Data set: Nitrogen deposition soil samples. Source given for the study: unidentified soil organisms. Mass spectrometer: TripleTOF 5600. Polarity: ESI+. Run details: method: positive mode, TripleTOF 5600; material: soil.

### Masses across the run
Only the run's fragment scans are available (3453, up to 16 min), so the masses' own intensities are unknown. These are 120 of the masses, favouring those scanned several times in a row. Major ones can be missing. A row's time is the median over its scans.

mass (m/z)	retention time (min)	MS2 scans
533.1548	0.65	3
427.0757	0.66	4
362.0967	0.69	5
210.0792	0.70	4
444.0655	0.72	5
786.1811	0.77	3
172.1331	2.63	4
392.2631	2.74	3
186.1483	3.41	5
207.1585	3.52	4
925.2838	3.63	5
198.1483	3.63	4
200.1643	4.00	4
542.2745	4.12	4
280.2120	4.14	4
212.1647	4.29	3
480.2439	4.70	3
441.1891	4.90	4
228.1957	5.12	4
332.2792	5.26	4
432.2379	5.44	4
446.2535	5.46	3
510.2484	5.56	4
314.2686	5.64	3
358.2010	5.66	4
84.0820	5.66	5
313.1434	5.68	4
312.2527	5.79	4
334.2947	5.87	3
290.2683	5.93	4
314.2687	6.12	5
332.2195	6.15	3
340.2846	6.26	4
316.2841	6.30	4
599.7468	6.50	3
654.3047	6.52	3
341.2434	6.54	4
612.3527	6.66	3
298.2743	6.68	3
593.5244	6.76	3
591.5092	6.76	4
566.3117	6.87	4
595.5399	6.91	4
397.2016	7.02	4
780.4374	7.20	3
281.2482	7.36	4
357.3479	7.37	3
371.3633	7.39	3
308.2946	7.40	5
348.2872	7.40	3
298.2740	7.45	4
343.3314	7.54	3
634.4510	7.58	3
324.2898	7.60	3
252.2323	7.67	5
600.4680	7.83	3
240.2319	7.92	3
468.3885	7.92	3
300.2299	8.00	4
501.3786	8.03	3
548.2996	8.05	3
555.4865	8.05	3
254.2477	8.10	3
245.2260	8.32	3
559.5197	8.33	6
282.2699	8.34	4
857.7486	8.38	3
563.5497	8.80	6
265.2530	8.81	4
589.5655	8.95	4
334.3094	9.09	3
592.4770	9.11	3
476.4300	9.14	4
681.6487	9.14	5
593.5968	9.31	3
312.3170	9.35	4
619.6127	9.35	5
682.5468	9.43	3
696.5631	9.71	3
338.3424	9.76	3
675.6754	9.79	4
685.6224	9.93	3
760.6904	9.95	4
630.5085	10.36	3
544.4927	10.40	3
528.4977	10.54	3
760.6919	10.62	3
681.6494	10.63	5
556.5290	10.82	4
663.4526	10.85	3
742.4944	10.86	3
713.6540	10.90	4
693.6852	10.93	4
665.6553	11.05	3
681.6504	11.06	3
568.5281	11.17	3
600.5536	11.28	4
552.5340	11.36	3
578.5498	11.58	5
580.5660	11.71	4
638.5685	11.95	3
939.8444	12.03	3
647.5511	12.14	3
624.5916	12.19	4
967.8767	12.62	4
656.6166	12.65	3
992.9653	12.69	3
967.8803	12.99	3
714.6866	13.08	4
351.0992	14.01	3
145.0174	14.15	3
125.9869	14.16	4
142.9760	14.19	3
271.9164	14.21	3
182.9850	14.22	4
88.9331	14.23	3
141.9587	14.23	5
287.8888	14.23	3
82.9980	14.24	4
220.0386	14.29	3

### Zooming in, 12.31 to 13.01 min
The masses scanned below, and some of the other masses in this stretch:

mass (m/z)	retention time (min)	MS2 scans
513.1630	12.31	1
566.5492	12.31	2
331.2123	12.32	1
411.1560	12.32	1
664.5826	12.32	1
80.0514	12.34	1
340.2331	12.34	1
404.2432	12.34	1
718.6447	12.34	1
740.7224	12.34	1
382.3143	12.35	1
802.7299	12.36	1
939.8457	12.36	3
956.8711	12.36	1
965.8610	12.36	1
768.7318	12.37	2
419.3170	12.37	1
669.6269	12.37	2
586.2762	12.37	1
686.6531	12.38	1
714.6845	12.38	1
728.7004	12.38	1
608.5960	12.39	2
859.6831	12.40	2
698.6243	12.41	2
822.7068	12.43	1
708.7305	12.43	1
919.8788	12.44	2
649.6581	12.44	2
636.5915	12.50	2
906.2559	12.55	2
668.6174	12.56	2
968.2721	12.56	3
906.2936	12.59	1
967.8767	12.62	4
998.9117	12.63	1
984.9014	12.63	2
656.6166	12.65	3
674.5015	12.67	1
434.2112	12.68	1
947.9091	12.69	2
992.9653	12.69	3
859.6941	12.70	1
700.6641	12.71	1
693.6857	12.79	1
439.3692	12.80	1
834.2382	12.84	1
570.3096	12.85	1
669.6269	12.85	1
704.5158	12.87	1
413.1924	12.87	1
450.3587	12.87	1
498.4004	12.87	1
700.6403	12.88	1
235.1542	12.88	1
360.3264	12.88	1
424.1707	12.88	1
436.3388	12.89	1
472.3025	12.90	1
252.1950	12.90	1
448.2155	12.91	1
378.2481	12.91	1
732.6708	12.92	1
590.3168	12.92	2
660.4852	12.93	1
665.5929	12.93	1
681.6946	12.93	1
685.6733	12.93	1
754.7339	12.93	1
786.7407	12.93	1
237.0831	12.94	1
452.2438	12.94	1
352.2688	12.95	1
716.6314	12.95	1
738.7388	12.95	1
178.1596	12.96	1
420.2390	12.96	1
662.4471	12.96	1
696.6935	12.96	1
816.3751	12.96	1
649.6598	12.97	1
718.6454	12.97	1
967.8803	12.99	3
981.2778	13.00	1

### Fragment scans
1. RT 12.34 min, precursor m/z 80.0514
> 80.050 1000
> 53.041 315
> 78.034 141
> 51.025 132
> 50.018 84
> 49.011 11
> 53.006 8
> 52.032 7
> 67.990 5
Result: The ion is C5H6N+.

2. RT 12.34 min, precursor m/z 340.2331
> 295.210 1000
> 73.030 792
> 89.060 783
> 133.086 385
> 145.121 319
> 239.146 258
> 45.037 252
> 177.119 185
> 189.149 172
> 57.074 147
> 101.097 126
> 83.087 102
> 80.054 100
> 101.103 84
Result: Best ion formula, uncertain: C15H34NO7+. The call may need more than this one scan. (p = 0.66).
Annotated peaks: 89.060 = C4H9O2+; 133.086 = C6H13O3+; 145.121 = C8H17O2+; 189.149 = C10H21O3+; 295.210 = C14H31O6+
Candidates for C15H30O7 [M+NH4]+, with the chance of each: C=CCOCCOCCOCCOCCOCCOCCO, p=0.15; C=C(C)OCCOCCOCCOCCOCCOCCO, p=0.03; not listed, p=0.82

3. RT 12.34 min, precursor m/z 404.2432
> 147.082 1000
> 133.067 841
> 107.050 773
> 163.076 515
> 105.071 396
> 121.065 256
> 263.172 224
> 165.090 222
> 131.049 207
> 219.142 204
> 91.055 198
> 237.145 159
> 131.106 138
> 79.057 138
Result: C23H34NO5+; most likely C23H33NO5 as [M+H]+. No structure assigned.

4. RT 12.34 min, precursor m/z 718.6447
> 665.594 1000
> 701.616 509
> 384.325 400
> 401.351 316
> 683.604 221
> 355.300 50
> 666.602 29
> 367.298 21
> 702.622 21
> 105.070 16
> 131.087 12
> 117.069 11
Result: C44H84N3O4+; most likely C44H80N2O4 as [M+NH4]+. No structure assigned. (p = 0.72).
Annotated peaks: 355.300 = C25H39O+; 384.325 = C26H42NO+; 401.351 = C26H45N2O+; 665.594 = C44H77N2O2+; 683.604 = C44H79N2O3+; 701.616 = C44H81N2O4+

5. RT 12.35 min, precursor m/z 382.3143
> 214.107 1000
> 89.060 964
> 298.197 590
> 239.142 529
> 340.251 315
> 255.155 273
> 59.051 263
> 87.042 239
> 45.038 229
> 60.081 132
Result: Fragments with one fitting formula: 89.060 C4H9O2+, 60.081 C3H10N+. Possible markers: 89.060 (polyethylene glycol unit).

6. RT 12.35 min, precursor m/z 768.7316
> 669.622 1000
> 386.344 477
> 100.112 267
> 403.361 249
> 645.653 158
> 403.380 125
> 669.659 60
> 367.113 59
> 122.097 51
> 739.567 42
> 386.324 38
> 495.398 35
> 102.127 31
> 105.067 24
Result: Fragments with one fitting formula: 122.097 C8H12N+, 100.112 C6H14N+.

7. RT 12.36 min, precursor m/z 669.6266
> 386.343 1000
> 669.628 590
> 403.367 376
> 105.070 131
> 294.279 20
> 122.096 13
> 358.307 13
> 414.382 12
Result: [M+H]+ of C44H80N2O2; a weak lead is CCCCCCCCCCCCCCCCCC(=O)NCc1cccc(CNC(=O)CCCCCCCCCCCCCCCCC)c1 or something close to it. (p = 0.60).
Annotated peaks: 105.070 = C8H9+; 386.343 = C26H44NO+; 403.367 = C26H47N2O+; 669.628 = C44H81N2O2+ (precursor)

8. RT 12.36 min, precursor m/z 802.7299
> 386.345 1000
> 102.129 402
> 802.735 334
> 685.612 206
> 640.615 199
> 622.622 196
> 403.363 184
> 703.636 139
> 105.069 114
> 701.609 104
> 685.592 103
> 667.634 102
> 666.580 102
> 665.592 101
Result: Best ion formula, uncertain: C51H96NO5+. (p = 0.53).
Annotated peaks: 105.069 = C8H9+; 640.615 = C44H80O2+•; 667.634 = C46H83O2+; 685.612 = C45H81O4+; 701.609 = C45H81O5+; 703.636 = C49H83O2+; 802.735 = C51H96NO5+ (precursor)

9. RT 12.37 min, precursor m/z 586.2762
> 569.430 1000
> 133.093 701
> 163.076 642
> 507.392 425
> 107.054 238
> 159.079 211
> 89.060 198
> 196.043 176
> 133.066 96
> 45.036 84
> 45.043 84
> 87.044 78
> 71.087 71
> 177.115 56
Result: Best ion formula, uncertain: C35H40NO7+. A better scan would help confirm this.

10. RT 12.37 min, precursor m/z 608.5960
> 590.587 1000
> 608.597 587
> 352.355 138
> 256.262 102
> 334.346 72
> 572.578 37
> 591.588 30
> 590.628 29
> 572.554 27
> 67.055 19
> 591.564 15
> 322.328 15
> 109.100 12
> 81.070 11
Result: Tentatively the lipid Cer 39:1;O2 (C39H77NO3, [M+H]+). (p = 0.59).
Annotated peaks: 334.346 = C23H44N+; 352.355 = C23H46NO+; 590.587 = C39H76NO2+; 608.597 = C39H78NO3+ (precursor)

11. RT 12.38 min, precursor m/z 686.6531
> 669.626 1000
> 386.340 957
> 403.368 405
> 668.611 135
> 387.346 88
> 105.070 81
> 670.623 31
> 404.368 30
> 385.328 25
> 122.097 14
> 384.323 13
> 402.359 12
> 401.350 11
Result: Appears at about the same time as scan 7, and the two masses fit one molecule, C44H80N2O2, as [M+H]+ there and [M+NH4]+ here. The ion is then C44H84N3O2+.
Annotated peaks: 105.070 = C8H9+; 386.340 = C26H44NO+; 403.368 = C26H47N2O+; 669.626 = C44H81N2O2+
Candidates for C44H80N2O2 [M+NH4]+, with the chance of each: CCCCCCCCCCCCCCCCCC(=O)NCc1cccc(CNC(=O)CCCCCCCCCCCCCCCCC)c1, p=0.48; CCCCCCCCCCCCCCCCCC(=O)NCc1ccc(CNC(=O)CCCCCCCCCCCCCCCCC)cc1, p=0.03; not listed, p=0.49

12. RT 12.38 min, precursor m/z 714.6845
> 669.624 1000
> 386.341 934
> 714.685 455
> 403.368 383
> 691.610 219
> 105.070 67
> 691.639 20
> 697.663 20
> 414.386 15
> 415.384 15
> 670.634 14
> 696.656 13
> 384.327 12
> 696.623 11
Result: Mass differences fit C2H7N to 669.624. Fragments with one fitting formula: 105.070 C8H9+. Ranked ion formulas (unconfirmed): C46H88N3O2+ 0.14.

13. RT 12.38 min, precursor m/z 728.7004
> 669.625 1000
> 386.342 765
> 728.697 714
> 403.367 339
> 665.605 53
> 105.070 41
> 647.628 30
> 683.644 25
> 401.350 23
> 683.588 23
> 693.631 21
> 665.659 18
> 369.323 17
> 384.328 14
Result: Mass differences fit C3H9N to 669.625. Ranked ion formulas (unconfirmed): C47H90N3O2+ 0.19.

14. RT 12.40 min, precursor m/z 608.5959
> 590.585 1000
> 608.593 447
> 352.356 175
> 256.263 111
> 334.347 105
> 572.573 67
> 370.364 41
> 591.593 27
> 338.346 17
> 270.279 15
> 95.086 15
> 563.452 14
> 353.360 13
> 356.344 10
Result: Tentatively the lipid Cer 39:1;O2 (C39H77NO3, [M+H]+). (p = 0.60).
Annotated peaks: 256.263 = C16H34NO+; 334.347 = C23H44N+; 352.356 = C23H46NO+; 572.573 = C39H74NO+; 590.585 = C39H76NO2+; 608.593 = C39H78NO3+ (precursor)

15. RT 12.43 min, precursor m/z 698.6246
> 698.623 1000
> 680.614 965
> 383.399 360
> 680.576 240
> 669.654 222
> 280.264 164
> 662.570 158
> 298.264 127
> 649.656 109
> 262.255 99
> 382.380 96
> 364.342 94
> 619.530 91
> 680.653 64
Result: Best ion formula, uncertain: C42H84NO6+. A better scan would help confirm this. (p = 0.80).
Annotated peaks: 280.264 = C18H34NO+; 298.264 = C22H34+•; 680.614 = C42H82NO5+; 698.623 = C42H84NO6+ (precursor)

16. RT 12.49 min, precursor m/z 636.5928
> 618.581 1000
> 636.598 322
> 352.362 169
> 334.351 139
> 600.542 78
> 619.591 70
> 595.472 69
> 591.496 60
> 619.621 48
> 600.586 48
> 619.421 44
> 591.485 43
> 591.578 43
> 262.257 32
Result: Best ion formula, uncertain: C40H78NO4+. A better scan would help confirm this. (p = 0.72).
Annotated peaks: 618.581 = C40H76NO3+; 636.598 = C40H78NO4+ (precursor)

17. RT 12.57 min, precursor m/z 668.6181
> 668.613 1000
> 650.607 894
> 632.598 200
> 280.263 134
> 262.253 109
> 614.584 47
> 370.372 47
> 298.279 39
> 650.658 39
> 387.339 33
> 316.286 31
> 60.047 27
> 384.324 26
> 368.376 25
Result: C41H82NO5+; most likely C41H81NO5 as [M+H]+. No structure assigned. (p = 0.95).
Annotated peaks: 262.253 = C18H32N+; 280.263 = C18H34NO+; 632.598 = C41H78NO3+; 650.607 = C41H80NO4+; 668.613 = C41H82NO5+ (precursor)

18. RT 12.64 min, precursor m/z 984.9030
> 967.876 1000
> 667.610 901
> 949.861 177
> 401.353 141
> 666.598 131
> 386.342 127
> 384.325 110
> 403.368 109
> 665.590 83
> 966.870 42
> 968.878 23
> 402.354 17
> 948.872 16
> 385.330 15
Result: Mass differences fit NH3 to 967.876, H2O + NH3 to 949.861.

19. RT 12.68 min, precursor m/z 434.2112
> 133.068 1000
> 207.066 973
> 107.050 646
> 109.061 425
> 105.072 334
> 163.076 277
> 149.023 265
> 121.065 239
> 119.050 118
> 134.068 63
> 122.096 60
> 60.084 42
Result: Fragments with one fitting formula: 121.065 C8H9O+, 107.050 C7H7O+. Ranked ion formulas (unconfirmed): C22H32N3O4S+ 0.16.

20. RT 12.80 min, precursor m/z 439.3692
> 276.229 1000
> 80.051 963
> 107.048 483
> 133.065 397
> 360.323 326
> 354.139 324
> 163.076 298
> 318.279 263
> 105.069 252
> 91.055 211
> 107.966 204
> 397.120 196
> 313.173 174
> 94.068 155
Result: Fragments with one fitting formula: 105.069 C8H9+, 91.055 C7H7+. Possible markers: 91.055 (benzyl or tropylium).

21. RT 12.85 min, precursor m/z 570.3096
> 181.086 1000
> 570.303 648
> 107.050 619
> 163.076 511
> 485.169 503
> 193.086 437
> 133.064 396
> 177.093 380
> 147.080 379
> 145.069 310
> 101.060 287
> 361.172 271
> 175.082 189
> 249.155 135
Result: Fragments with one fitting formula: 107.050 C7H7O+, 101.060 C5H9O2+.

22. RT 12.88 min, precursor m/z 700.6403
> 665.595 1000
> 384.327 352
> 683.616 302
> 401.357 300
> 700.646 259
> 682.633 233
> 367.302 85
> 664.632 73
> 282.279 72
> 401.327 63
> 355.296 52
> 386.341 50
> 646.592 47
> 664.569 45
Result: Best ion formula, uncertain: C44H82N3O3+. (p = 0.54).
Annotated peaks: 282.279 = C18H36NO+; 355.296 = C20H39N2O3+; 367.302 = C26H39O+; 384.327 = C26H42NO+; 386.341 = C26H44NO+; 665.595 = C44H77N2O2+

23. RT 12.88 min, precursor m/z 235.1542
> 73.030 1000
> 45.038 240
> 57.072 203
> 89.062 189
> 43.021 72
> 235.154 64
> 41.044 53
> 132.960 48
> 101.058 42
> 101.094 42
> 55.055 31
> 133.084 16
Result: Best ion formula, uncertain: C11H23O5+. The call may need more than this one scan. Some main peaks are unassigned, so the spectrum may be mixed.

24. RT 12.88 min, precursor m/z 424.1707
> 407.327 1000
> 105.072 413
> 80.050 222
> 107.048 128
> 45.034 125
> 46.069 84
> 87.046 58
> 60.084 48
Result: Fragments with one fitting formula: 80.050 C5H6N+, 45.034 C2H5O+.

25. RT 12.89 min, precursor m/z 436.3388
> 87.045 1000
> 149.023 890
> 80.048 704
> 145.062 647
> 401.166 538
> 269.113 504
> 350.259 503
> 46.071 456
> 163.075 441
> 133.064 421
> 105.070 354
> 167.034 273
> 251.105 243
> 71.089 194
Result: Fragments with one fitting formula: 105.070 C8H9+, 87.045 C4H7O2+.

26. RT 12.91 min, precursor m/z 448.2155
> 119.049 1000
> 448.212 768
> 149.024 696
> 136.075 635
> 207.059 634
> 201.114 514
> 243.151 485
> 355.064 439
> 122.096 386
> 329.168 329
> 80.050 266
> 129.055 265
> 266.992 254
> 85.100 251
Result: Fragments with one fitting formula: 129.055 C6H9O3+, 122.096 C8H12N+, 80.050 C5H6N+.

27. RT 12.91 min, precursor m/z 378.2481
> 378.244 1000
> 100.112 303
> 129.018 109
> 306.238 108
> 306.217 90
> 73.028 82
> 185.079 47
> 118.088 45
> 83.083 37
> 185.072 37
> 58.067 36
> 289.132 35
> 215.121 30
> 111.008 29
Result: Fragments with one fitting formula: 111.008 C5H3O3+, 100.112 C6H14N+, 73.028 C3H5O2+.

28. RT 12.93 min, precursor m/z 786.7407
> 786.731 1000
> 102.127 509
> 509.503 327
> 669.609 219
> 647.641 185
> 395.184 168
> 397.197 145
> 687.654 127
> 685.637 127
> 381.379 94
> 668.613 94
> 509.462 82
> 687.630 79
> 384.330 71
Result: Fragments with one fitting formula: 102.127 C6H16N+.

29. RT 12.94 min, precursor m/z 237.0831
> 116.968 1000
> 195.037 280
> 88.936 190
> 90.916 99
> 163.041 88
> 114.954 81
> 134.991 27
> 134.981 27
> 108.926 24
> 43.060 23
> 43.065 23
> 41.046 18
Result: Likely inorganic or metal-containing ion. (p = 0.93)

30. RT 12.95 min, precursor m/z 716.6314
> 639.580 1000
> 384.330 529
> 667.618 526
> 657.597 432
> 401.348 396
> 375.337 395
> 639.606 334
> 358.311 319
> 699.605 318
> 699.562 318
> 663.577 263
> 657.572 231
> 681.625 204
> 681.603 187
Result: Mass differences fit NH3 to 699.605.

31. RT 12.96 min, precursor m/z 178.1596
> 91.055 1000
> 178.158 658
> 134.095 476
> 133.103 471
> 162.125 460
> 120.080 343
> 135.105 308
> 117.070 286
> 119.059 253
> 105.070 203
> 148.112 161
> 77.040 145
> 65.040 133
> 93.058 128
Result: Fragments with one fitting formula: 148.112 C10H14N+, 120.080 C8H10N+, 105.070 C8H9+. Possible markers: 120.080 (phenylalanine immonium).

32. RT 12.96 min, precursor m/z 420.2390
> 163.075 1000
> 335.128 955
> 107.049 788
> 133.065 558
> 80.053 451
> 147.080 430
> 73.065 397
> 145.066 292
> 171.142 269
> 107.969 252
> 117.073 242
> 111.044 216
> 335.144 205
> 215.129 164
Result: Fragments with one fitting formula: 73.065 C4H9O+.

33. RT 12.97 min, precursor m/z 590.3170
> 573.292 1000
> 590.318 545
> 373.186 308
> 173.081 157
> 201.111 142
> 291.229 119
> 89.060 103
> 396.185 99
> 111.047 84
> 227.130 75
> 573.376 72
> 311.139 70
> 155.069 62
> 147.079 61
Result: C28H48NO12+; most likely C28H44O12 as [M+NH4]+. No structure assigned. (p = 0.90).
Annotated peaks: 89.060 = C4H9O2+; 155.069 = C8H11O3+; 173.081 = C8H13O4+; 201.111 = C10H17O4+; 373.186 = C18H29O8+; 396.185 = C16H30NO10+; 573.292 = C28H45O12+; 590.318 = C28H48NO12+ (precursor)
Candidates for C28H44O12 [M+NH4]+, with the chance of each: O=C1CCCCC(=O)OCCCCOC(=O)CCC(=O)OCCCCOC(=O)CCCCC(=O)OCCCCO1 (in silico), p=0.11; not listed, p=0.89

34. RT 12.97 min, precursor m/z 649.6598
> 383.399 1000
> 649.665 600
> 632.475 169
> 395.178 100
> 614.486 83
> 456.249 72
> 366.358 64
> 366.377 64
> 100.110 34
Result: Best ion formula, uncertain: C42H85N2O2+. A better scan would help confirm this. (p = 0.66).
Annotated peaks: 383.399 = C24H51N2O+; 649.665 = C42H85N2O2+ (precursor)
Candidates for C42H84N2O2 [M+H]+, with the chance of each: N-[6-(octadecanoylamino)hexyl]octadecanamide, CCCCCCCCCCCCCCCCCC(=O)NCCCCCCNC(=O)CCCCCCCCCCCCCCCCC, p=0.28; N-[(5R)-5-(octadecanoylamino)hexyl]octadecanamide, CCCCCCCCCCCCCCCCCC(=O)NCCCCC(C)NC(=O)CCCCCCCCCCCCCCCCC, p=0.03; not listed, p=0.69

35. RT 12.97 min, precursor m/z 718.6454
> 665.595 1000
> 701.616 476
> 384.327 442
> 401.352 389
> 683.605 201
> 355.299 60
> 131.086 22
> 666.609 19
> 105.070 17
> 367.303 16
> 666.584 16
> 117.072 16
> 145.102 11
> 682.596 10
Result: C44H84N3O4+; most likely C44H80N2O4 as [M+NH4]+. No structure assigned. (p = 0.72).
Annotated peaks: 355.299 = C25H39O+; 384.327 = C26H42NO+; 401.352 = C26H45N2O+; 665.595 = C44H77N2O2+; 683.605 = C44H79N2O3+; 701.616 = C44H81N2O4+

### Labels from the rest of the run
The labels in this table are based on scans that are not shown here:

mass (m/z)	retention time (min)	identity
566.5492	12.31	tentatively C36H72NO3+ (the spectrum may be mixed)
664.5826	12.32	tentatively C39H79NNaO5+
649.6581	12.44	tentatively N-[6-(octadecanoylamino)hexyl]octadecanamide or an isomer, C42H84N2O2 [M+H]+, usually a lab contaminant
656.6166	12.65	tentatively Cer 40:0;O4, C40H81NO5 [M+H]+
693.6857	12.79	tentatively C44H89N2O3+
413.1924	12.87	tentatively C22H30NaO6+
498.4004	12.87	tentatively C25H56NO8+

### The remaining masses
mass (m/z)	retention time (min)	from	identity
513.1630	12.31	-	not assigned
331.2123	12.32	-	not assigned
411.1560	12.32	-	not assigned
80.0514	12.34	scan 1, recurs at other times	probably C5H6N+ (perhaps background, or a peak's tail)
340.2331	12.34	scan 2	tentatively C15H34NO7+
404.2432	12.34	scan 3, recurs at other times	probably C23H33NO5 [M+H]+ (perhaps background, or a peak's tail)
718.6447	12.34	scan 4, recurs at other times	probably C44H80N2O4 [M+NH4]+ (perhaps background, or a peak's tail)
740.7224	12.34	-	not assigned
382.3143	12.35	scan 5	not assigned
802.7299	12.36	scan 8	tentatively C51H96NO5+
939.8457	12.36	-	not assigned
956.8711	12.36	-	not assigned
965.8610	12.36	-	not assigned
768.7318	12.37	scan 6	not assigned
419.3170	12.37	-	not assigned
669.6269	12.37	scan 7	tentatively CCCCCCCCCCCCCCCCCC(=O)NCc1cccc(CNC(=O)CCCCCCCCCCCCCCCCC)c1 or an isomer, C44H80N2O2 [M+H]+, usually a lab contaminant
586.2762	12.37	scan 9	tentatively C35H40NO7+
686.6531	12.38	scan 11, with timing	probably [M+NH4]+ of the molecule that gives 669.6269 (C44H80N2O2), usually a lab contaminant
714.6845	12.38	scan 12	not assigned
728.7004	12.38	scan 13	not assigned
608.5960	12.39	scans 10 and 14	tentatively Cer 39:1;O2, C39H77NO3 [M+H]+
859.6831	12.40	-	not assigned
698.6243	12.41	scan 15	tentatively C42H84NO6+
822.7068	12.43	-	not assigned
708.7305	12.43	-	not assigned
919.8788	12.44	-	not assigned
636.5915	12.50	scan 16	tentatively C40H78NO4+
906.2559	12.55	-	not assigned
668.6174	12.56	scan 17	probably C41H81NO5 [M+H]+
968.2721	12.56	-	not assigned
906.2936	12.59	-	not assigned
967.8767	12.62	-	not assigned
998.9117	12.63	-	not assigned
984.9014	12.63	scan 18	not assigned
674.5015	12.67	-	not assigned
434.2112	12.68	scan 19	not assigned
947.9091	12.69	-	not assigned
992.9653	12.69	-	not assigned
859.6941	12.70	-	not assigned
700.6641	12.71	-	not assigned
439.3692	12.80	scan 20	not assigned
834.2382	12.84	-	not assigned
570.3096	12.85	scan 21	not assigned
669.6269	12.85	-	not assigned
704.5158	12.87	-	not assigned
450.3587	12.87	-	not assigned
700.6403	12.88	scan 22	tentatively C44H82N3O3+
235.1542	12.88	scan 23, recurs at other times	tentatively C11H23O5+ (the spectrum may be mixed) (perhaps background, or a peak's tail)
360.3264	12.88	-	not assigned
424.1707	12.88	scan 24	not assigned
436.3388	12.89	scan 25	not assigned
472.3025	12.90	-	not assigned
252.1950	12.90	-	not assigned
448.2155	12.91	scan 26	not assigned
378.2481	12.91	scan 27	not assigned
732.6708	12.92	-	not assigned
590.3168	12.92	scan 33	probably C28H44O12 [M+NH4]+
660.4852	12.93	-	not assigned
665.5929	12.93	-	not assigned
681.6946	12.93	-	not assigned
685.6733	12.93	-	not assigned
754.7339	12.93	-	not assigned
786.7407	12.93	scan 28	not assigned
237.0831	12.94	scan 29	probably an inorganic or metal-containing ion
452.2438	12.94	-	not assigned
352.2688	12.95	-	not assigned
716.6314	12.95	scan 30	not assigned
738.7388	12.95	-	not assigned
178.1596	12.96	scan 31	not assigned
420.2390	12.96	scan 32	not assigned
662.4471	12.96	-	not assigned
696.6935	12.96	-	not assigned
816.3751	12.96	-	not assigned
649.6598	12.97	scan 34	tentatively C42H85N2O2+
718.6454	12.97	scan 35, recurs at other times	probably C44H80N2O4 [M+NH4]+ (perhaps background, or a peak's tail)
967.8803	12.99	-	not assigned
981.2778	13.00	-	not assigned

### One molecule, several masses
- At 12.37 min, 2 masses probably come from one molecule, tentatively CCCCCCCCCCCCCCCCCC(=O)NCc1cccc(CNC(=O)CCCCCCCCCCCCCCCCC)c1 or an isomer (C44H80N2O2), usually a lab contaminant: 669.6269 [M+H]+ and 686.6531 [M+NH4]+.